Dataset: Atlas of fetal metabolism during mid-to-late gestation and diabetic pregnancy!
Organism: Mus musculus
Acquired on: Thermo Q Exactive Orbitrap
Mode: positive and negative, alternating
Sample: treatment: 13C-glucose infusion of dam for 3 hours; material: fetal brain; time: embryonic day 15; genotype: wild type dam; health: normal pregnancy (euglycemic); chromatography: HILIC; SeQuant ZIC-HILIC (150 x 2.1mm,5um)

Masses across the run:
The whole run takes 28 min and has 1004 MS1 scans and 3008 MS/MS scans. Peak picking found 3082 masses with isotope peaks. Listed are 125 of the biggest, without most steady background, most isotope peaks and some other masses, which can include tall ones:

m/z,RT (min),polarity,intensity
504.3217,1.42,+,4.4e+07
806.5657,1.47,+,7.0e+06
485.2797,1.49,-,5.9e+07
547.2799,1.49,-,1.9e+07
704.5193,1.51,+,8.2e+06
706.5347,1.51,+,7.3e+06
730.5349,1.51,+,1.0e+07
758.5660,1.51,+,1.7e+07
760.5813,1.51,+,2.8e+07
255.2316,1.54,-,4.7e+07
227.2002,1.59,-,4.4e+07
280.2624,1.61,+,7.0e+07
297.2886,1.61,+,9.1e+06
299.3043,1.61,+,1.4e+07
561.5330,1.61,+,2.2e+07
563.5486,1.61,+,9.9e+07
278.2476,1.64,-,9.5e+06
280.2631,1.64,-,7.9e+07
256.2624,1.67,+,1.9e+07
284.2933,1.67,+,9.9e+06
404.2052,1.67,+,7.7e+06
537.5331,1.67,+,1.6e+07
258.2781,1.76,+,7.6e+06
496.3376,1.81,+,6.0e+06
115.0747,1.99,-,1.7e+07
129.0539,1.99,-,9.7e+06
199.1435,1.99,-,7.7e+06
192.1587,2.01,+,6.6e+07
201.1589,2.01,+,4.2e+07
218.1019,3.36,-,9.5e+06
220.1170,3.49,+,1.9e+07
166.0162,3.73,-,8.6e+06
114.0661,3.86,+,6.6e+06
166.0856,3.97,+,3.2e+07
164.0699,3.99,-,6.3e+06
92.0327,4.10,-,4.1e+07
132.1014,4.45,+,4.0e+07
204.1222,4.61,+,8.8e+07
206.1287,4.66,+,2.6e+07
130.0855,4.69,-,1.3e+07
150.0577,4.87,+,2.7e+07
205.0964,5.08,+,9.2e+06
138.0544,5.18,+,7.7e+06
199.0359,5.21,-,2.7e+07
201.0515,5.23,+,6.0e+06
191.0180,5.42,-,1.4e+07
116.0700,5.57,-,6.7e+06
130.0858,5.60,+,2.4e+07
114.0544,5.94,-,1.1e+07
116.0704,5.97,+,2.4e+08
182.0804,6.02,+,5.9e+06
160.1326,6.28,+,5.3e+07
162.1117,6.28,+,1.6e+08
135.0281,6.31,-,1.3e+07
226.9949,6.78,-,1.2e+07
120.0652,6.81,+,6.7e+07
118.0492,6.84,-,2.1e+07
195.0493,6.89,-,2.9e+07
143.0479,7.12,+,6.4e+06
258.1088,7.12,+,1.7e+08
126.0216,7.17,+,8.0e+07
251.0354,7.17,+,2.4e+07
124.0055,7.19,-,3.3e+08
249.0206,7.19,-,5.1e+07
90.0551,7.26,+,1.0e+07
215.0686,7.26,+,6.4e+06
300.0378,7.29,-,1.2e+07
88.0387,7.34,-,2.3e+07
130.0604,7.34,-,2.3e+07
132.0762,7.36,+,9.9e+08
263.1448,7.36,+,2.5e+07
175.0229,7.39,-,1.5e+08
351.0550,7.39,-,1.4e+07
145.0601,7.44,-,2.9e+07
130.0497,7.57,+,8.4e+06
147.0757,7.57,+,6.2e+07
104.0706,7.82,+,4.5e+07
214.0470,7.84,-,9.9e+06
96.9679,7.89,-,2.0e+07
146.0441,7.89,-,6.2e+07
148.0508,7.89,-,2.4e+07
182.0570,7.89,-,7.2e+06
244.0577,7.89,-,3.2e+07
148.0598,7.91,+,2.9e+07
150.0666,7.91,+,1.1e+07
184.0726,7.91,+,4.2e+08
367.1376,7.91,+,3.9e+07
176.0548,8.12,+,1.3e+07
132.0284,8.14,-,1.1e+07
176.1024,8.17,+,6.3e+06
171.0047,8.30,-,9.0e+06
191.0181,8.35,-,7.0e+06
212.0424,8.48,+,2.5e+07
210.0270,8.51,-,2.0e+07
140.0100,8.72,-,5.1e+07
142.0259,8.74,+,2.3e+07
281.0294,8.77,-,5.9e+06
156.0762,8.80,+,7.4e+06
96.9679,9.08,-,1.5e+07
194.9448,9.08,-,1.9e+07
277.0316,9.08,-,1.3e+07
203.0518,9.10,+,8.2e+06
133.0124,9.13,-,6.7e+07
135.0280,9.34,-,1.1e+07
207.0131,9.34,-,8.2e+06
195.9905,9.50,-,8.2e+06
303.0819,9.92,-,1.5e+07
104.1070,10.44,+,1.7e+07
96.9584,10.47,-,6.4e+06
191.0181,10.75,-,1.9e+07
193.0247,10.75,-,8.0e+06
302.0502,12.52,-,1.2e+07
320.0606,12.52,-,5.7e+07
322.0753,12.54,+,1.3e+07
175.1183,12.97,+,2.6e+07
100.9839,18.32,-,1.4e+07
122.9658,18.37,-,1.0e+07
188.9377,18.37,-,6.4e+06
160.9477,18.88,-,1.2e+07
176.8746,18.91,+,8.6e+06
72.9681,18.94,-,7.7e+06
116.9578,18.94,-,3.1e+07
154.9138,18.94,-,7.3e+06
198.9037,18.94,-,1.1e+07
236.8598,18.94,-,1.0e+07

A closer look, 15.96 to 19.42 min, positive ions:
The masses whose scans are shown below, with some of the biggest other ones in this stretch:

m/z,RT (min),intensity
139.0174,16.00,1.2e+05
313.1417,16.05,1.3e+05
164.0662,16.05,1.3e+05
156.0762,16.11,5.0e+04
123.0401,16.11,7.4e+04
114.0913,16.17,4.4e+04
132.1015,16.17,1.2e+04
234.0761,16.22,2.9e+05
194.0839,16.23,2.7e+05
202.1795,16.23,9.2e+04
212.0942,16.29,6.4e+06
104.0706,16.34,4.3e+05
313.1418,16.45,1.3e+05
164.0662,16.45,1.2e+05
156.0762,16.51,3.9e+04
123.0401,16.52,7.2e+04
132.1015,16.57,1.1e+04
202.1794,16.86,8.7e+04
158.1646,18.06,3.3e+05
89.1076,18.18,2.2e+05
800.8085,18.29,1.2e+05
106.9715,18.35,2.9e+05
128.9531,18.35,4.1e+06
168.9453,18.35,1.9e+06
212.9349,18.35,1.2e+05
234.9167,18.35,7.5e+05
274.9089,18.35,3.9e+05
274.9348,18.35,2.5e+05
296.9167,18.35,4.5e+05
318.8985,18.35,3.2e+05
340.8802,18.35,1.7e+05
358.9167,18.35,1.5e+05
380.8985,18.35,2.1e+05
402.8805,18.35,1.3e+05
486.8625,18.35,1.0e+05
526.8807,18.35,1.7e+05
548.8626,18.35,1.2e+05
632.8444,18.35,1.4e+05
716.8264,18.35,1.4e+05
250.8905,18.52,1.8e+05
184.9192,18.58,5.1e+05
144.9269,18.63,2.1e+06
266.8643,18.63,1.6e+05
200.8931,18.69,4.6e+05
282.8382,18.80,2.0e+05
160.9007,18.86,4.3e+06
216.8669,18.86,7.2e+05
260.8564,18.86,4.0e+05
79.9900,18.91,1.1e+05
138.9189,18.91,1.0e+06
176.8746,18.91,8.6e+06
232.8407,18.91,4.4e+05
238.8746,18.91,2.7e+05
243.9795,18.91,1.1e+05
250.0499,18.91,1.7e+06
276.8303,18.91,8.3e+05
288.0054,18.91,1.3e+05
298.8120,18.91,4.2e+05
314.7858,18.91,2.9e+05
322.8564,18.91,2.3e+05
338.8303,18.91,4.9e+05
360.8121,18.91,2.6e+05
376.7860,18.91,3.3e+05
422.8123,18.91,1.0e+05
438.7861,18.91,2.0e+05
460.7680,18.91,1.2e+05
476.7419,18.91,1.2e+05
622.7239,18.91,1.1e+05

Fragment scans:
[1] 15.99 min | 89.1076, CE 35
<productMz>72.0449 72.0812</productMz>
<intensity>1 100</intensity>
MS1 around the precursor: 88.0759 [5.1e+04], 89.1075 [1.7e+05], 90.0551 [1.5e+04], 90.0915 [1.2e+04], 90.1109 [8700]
[M+H]+ of C4H12N2, probably Putrescine, NCCCCN. Likely class: Organonitrogen compounds.
Ranked candidates for C4H12N2 [M+H]+:
Putrescine, NCCCCN (90%)
something else (10%)
Peak assignments:
72.0812 = C4H10N+ (loss of NH3)

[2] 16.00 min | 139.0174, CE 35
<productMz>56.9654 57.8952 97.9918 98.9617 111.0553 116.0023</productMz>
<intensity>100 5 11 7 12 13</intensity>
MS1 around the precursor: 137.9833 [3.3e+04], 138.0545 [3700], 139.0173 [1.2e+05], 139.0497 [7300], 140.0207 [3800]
Likely calcium adduct ion: CaC4H7N2O+. A better scan would help confirm this.

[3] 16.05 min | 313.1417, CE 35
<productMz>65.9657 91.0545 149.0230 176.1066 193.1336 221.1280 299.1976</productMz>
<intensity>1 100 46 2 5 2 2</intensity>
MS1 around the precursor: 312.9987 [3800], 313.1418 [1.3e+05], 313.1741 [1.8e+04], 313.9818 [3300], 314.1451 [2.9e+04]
Likely Benzyl butyl phthalate, CCCCOC(=O)c1ccccc1C(=O)OCc1ccccc1 or a close isomer (C19H20O4, [M+H]+). Likely class: Benzene and substituted derivatives.
Peak assignments:
91.0545 = C7H7+
149.0230 = C8H5O3+

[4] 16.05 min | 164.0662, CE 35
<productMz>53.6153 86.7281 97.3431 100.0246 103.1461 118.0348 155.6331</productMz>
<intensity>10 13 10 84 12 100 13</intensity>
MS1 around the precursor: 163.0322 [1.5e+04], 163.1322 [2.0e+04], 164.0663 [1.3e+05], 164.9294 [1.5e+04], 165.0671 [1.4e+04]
Likely magnesium adduct ion: MgC6H10N3O+. A better scan would help confirm this.

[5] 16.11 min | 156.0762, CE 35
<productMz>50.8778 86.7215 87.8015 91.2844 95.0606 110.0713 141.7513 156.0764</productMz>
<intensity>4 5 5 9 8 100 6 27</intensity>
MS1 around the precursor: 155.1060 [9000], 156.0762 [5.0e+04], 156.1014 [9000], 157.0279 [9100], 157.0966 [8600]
[M+H]+ of C6H9N3O2: histidine, NC(Cc1c[nH]cn1)C(=O)O. Likely class: Carboxylic acids and derivatives.
Ranked candidates for C6H9N3O2 [M+H]+:
histidine, NC(Cc1c[nH]cn1)C(=O)O (95%)
something else (5%)
Peak assignments:
95.0606 = C5H7N2+ (loss of CH3NO2)
110.0713 = C5H8N3+ histidine immonium
156.0764 = C6H10N3O2+ precursor

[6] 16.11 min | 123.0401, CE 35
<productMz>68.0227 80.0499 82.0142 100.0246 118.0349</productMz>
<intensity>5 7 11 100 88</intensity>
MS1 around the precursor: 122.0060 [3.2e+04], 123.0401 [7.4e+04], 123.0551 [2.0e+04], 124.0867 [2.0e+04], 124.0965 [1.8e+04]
Likely magnesium adduct ion: MgC4H7N2O+.

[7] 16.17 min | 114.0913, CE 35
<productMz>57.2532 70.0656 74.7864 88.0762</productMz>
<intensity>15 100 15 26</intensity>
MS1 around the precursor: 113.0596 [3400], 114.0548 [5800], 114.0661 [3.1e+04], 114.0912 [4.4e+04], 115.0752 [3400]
C6H12NO+; most likely C6H11NO as [M+H]+. No structure assigned.
Ranked candidates for C6H13NO2 [M+H-H2O]+:
4-(2-Hydroxyethyl)morpholine, OCCN1CCOCC1 (16%)
something else (84%)
Peak assignments:
70.0656 = C4H8N+ (loss of C2H4O)
88.0762 = C4H10NO+ (loss of C2H2)

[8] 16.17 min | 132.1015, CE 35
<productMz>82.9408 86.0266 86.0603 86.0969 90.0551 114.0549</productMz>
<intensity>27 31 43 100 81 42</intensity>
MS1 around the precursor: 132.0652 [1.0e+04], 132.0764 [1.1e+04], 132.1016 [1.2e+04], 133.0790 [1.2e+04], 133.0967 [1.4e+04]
C6H14NO2+; most likely C6H13NO2 as [M+H]+. No structure assigned. The spectrum may be mixed.
Ranked candidates for C6H13NO2 [M+H]+:
2-(propylamino)propanoic acid, CCCNC(C)C(=O)O (11%)
something else (89%)
Peak assignments:
86.0603 = C4H8NO+ (loss of C2H6O)
86.0969 = C5H12N+ (loss of CH2O2)
90.0551 = C3H8NO2+ (loss of C3H6)

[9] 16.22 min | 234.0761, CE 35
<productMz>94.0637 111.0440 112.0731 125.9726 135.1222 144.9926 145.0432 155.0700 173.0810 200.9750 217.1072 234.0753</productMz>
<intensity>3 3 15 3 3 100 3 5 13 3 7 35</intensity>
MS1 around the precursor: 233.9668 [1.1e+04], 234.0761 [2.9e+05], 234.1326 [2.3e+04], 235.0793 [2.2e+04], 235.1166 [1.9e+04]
Tentatively C[N+](C)(CCO)CCCS(=O)(=O)[O-] (C7H17NO4S, [M+Na]+). Likely class: Organic sulfonic acids and derivatives.
Ranked candidates for C7H17NO4S [M+Na]+:
C[N+](C)(CCO)CCCS(=O)(=O)[O-] (59%)
something else (41%)
Peak assignments:
112.0731 = C4H11NNaO+
144.9926 = C3H6NaO3S+ (loss of C4H11NO)
234.0753 = C7H17NNaO4S+ precursor

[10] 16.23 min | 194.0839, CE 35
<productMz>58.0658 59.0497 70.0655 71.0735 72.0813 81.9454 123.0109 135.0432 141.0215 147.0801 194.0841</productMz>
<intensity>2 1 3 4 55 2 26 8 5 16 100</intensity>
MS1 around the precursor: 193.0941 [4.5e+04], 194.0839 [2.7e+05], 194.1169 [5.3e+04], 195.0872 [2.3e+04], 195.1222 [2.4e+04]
Tentative composition C7H16NO3S+.
Peak assignments:
70.0655 = C4H8N+
72.0813 = C4H10N+
123.0109 = C3H7O3S+ (loss of C4H9N)
194.0841 = C7H16NO3S+ precursor

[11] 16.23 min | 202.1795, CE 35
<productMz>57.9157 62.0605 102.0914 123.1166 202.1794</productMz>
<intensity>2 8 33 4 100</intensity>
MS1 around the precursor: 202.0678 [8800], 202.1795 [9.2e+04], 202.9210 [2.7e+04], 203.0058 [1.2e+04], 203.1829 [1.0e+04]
[M+H]+ of C11H23NO2, probably 4-Hydroxy-1-(2-hydroxyethyl)-2,2,6,6-tetramethylpiperidine, CC1(C)CC(O)CC(C)(C)N1CCO. Likely class: Piperidines.
Ranked candidates for C11H23NO2 [M+H]+:
4-Hydroxy-1-(2-hydroxyethyl)-2,2,6,6-tetramethylpiperidine, CC1(C)CC(O)CC(C)(C)N1CCO (78%)
1-(2-hydroxyethyl)-2,2,5,6-tetramethylpiperidin-4-ol, CC1C(O)CC(C)(C)N(CCO)C1C (4%)
1-(2-hydroxyethyl)-2,2,5,5-tetramethylpiperidin-4-ol, CC1(C)CN(CCO)C(C)(C)CC1O (4%)
something else (14%)
Peak assignments:
62.0605 = C2H8NO+
102.0914 = C5H12NO+
123.1166 = C9H15+
202.1794 = C11H24NO2+ precursor

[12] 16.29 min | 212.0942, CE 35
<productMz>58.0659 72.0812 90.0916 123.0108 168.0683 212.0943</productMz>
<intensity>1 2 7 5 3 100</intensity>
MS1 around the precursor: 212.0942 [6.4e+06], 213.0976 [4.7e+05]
The ion is C7H18NO4S+. Likely class: Organic sulfonic acids and derivatives.
Peak assignments:
58.0659 = C3H8N+
72.0812 = C4H10N+
90.0916 = C4H12NO+
123.0108 = C3H7O3S+ (loss of C4H11NO)
168.0683 = C5H14NO3S+ (loss of C2H4O)
212.0943 = C7H18NO4S+ precursor

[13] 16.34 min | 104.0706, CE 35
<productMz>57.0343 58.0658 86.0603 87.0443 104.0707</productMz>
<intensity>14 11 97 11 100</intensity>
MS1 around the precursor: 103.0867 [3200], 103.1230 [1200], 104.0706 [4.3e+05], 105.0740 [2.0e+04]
Tentatively 3-aminoisobutanoic acid, CC(CN)C(=O)O (C4H9NO2, [M+H]+).
Ranked candidates for C4H9NO2 [M+H]+:
3-aminoisobutanoic acid, CC(CN)C(=O)O (62%)
something else (38%)
Peak assignments:
57.0343 = C3H5O+ (loss of CH5NO)
58.0658 = C3H8N+ (loss of CH2O2)
86.0603 = C4H8NO+ (loss of H2O)
87.0443 = C4H7O2+ (loss of NH3)
104.0707 = C4H10NO2+ precursor

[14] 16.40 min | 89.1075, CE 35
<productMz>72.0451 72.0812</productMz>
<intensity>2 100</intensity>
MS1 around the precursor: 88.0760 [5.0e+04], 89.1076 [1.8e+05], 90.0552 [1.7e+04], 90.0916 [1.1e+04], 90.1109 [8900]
[M+H]+ of C4H12N2, probably Putrescine, NCCCCN. Likely class: Organonitrogen compounds.
Ranked candidates for C4H12N2 [M+H]+:
Putrescine, NCCCCN (90%)
something else (10%)
Peak assignments:
72.0812 = C4H10N+ (loss of NH3)

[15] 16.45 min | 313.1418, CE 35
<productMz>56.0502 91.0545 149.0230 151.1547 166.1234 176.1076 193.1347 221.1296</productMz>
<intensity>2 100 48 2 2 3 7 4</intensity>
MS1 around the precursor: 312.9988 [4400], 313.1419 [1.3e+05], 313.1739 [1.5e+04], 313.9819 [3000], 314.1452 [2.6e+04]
Likely Benzyl butyl phthalate, CCCCOC(=O)c1ccccc1C(=O)OCc1ccccc1 or a close isomer (C19H20O4, [M+H]+). Likely class: Benzene and substituted derivatives.
Peak assignments:
91.0545 = C7H7+
149.0230 = C8H5O3+

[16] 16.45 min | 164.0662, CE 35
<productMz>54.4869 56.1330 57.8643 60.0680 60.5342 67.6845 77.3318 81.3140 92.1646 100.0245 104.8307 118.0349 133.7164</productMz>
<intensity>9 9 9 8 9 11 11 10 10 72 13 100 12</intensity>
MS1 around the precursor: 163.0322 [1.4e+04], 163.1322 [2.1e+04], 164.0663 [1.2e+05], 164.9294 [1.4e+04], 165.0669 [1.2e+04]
Likely magnesium adduct ion: MgC6H10N3O+. A better scan would help confirm this.

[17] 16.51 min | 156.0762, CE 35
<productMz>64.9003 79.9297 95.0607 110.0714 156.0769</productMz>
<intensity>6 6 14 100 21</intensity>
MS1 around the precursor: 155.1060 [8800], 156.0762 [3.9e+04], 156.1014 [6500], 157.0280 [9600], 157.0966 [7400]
C6H10N3O2+; most likely C6H9N3O2 as [M+H]+. No structure assigned.
Ranked candidates for C6H9N3O2 [M+H]+:
histidine, NC(Cc1c[nH]cn1)C(=O)O (38%)
3-Imidazolyl-alanine, NC(Cc1ncc[nH]1)C(=O)O (6%)
Cc1ncc(N)n1CC(=O)O (in silico) (4%)
something else (52%)
Peak assignments:
95.0607 = C5H7N2+ (loss of CH3NO2)
110.0714 = C5H8N3+ (loss of CH2O2)
156.0769 = C6H10N3O2+ precursor

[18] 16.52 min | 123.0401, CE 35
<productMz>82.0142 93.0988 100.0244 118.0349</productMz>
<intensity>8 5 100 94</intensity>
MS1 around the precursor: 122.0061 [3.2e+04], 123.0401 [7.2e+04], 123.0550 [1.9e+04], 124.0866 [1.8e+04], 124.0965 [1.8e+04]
Likely magnesium adduct ion: MgC4H7N2O+.

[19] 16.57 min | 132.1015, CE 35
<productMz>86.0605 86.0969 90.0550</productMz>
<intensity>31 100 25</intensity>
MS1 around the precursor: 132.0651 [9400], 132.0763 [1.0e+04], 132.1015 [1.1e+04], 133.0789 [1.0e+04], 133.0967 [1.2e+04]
C6H14NO2+; most likely C6H13NO2 as [M+H]+. No structure assigned. Likely class: Carboxylic acids and derivatives.
Ranked candidates for C6H13NO2 [M+H]+:
Leucine, CC(C)CC(N)C(=O)O (27%)
Isoleucine, CCC(C)C(N)C(=O)O (6%)
something else (67%)
Peak assignments:
86.0605 = C4H8NO+ (loss of C2H6O)
86.0969 = C5H12N+ (loss of CH2O2)
90.0550 = C3H8NO2+ (loss of C3H6)

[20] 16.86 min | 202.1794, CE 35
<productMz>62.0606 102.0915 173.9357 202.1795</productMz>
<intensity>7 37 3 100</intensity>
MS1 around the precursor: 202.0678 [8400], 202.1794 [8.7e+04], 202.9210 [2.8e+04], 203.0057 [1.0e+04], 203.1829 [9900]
The ion is C11H24NO2+.
Ranked candidates for C11H23NO2 [M+H]+:
4-Hydroxy-1-(2-hydroxyethyl)-2,2,6,6-tetramethylpiperidine, CC1(C)CC(O)CC(C)(C)N1CCO (24%)
something else (76%)
Peak assignments:
62.0606 = C2H8NO+
102.0915 = C5H12NO+
202.1795 = C11H24NO2+ precursor

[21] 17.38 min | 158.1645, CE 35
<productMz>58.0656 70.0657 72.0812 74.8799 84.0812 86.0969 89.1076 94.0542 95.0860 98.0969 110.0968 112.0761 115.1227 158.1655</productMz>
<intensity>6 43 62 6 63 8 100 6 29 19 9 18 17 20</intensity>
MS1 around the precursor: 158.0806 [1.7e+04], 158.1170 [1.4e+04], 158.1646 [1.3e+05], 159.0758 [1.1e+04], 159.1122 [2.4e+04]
C8H20N3+; most likely C8H19N3 as [M+H]+. No structure assigned. Likely class: Organonitrogen compounds.
Ranked candidates for C8H19N3 [M+H]+:
NCC=CCNCCCCN (in silico) (15%)
CNCCCNCC=CCN (in silico) (3%)
something else (82%)
Peak assignments:
58.0656 = C3H8N+
70.0657 = C4H8N+ (loss of C4H12N2)
72.0812 = C4H10N+ (loss of C4H10N2)
84.0812 = C5H10N+ (loss of C3H10N2)
86.0969 = C5H12N+ (loss of C3H8N2)
89.1076 = C4H13N2+ (loss of C4H7N)
98.0969 = C6H12N+ (loss of C2H8N2)
115.1227 = C6H15N2+ (loss of C2H5N)
158.1655 = C8H20N3+ precursor

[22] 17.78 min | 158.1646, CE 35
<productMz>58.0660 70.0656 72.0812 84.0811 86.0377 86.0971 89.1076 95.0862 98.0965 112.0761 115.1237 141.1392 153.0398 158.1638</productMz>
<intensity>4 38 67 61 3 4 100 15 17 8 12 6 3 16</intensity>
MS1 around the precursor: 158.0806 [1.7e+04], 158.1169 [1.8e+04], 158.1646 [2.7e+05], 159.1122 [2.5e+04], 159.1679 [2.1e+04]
C8H20N3+; most likely C8H19N3 as [M+H]+. No structure assigned. Likely class: Organonitrogen compounds.
Ranked candidates for C8H19N3 [M+H]+:
NCC=CCNCCCCN (in silico) (15%)
CNCCCNCC=CCN (in silico) (3%)
something else (82%)
Peak assignments:
70.0656 = C4H8N+ (loss of C4H12N2)
72.0812 = C4H10N+ (loss of C4H10N2)
84.0811 = C5H10N+ (loss of C3H10N2)
89.1076 = C4H13N2+ (loss of C4H7N)
98.0965 = C6H12N+ (loss of C2H8N2)
115.1237 = C6H15N2+ (loss of C2H5N)
141.1392 = C8H17N2+ (loss of NH3)
158.1638 = C8H20N3+ precursor

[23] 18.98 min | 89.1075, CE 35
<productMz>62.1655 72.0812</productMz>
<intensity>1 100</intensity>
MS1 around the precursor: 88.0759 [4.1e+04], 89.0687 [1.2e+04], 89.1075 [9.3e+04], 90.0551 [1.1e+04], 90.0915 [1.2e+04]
[M+H]+ of C4H12N2, probably Putrescine, NCCCCN. Likely class: Organonitrogen compounds. A better scan would help confirm this.
Ranked candidates for C4H12N2 [M+H]+:
Putrescine, NCCCCN (85%)
something else (15%)
Peak assignments:
72.0812 = C4H10N+ (loss of NH3)

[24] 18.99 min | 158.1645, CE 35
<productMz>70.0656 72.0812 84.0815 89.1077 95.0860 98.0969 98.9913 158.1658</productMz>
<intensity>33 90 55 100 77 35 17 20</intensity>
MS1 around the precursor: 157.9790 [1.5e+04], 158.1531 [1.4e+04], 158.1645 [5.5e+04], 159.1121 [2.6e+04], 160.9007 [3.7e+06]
C8H20N3+; most likely C8H19N3 as [M+H]+. No structure assigned. Likely class: Organonitrogen compounds. The spectrum may be mixed.
Ranked candidates for C8H19N3 [M+H]+:
NCC=CCNCCCCN (in silico) (20%)
something else (80%)
Peak assignments:
70.0656 = C4H8N+ (loss of C4H12N2)
72.0812 = C4H10N+ (loss of C4H10N2)
84.0815 = C5H10N+ (loss of C3H10N2)
89.1077 = C4H13N2+ (loss of C4H7N)
98.0969 = C6H12N+ (loss of C2H8N2)
158.1658 = C8H20N3+ precursor

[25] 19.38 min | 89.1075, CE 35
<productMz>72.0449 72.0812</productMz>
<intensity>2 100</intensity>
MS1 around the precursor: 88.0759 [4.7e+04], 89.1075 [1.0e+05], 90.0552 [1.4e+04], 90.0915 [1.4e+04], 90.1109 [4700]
[M+H]+ of C4H12N2, probably Putrescine, NCCCCN. Likely class: Organonitrogen compounds.
Ranked candidates for C4H12N2 [M+H]+:
Putrescine, NCCCCN (90%)
something else (10%)
Peak assignments:
72.0812 = C4H10N+ (loss of NH3)

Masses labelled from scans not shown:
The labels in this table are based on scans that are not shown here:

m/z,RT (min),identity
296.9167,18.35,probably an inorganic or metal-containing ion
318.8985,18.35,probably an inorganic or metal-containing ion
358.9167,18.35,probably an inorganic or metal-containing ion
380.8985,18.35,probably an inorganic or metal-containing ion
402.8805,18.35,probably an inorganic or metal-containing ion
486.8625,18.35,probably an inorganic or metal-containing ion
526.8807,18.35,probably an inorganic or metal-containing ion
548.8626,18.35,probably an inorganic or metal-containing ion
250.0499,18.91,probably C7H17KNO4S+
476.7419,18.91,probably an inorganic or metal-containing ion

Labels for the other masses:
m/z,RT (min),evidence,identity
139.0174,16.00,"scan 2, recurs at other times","probably a calcium adduct ion (perhaps background, or a peak's tail)"
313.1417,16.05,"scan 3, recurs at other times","likely Benzyl butyl phthalate or an isomer, C19H20O4 [M+H]+, usually a lab contaminant (perhaps background, or a peak's tail)"
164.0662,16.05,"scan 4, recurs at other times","probably a magnesium adduct ion (perhaps background, or a peak's tail)"
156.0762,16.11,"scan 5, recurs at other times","histidine, C6H9N3O2 [M+H]+ (perhaps background, or a peak's tail)"
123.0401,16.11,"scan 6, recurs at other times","probably a magnesium adduct ion (perhaps background, or a peak's tail)"
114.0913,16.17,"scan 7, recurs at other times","probably C6H11NO [M+H]+ (perhaps background, or a peak's tail)"
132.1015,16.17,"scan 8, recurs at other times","probably C6H13NO2 [M+H]+ (the spectrum may be mixed) (perhaps background, or a peak's tail)"
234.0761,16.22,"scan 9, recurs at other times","tentatively C[N+](C)(CCO)CCCS(=O)(=O)[O-], C7H17NO4S [M+Na]+, usually a lab contaminant (perhaps background, or a peak's tail)"
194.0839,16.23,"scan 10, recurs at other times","tentatively C7H16NO3S+ (perhaps background, or a peak's tail)"
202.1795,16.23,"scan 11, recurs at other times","likely 4-Hydroxy-1-(2-hydroxyethyl)-2,2,6,6-tetramethylpiperidine, C11H23NO2 [M+H]+, usually a lab contaminant (perhaps background, or a peak's tail)"
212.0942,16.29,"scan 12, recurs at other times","C7H18NO4S+ (perhaps background, or a peak's tail)"
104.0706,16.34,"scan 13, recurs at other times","tentatively 3-aminoisobutanoic acid, C4H9NO2 [M+H]+ (perhaps background, or a peak's tail)"
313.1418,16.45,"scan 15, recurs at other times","likely Benzyl butyl phthalate or an isomer, C19H20O4 [M+H]+, usually a lab contaminant (perhaps background, or a peak's tail)"
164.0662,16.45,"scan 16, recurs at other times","probably a magnesium adduct ion (perhaps background, or a peak's tail)"
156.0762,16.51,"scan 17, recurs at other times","probably C6H9N3O2 [M+H]+ (perhaps background, or a peak's tail)"
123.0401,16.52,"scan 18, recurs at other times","probably a magnesium adduct ion (perhaps background, or a peak's tail)"
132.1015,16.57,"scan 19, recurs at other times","probably C6H13NO2 [M+H]+ (perhaps background, or a peak's tail)"
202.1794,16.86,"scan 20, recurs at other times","C11H24NO2+ (perhaps background, or a peak's tail)"
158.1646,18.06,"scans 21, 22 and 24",probably C8H19N3 [M+H]+
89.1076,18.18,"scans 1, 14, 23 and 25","likely Putrescine, C4H12N2 [M+H]+"
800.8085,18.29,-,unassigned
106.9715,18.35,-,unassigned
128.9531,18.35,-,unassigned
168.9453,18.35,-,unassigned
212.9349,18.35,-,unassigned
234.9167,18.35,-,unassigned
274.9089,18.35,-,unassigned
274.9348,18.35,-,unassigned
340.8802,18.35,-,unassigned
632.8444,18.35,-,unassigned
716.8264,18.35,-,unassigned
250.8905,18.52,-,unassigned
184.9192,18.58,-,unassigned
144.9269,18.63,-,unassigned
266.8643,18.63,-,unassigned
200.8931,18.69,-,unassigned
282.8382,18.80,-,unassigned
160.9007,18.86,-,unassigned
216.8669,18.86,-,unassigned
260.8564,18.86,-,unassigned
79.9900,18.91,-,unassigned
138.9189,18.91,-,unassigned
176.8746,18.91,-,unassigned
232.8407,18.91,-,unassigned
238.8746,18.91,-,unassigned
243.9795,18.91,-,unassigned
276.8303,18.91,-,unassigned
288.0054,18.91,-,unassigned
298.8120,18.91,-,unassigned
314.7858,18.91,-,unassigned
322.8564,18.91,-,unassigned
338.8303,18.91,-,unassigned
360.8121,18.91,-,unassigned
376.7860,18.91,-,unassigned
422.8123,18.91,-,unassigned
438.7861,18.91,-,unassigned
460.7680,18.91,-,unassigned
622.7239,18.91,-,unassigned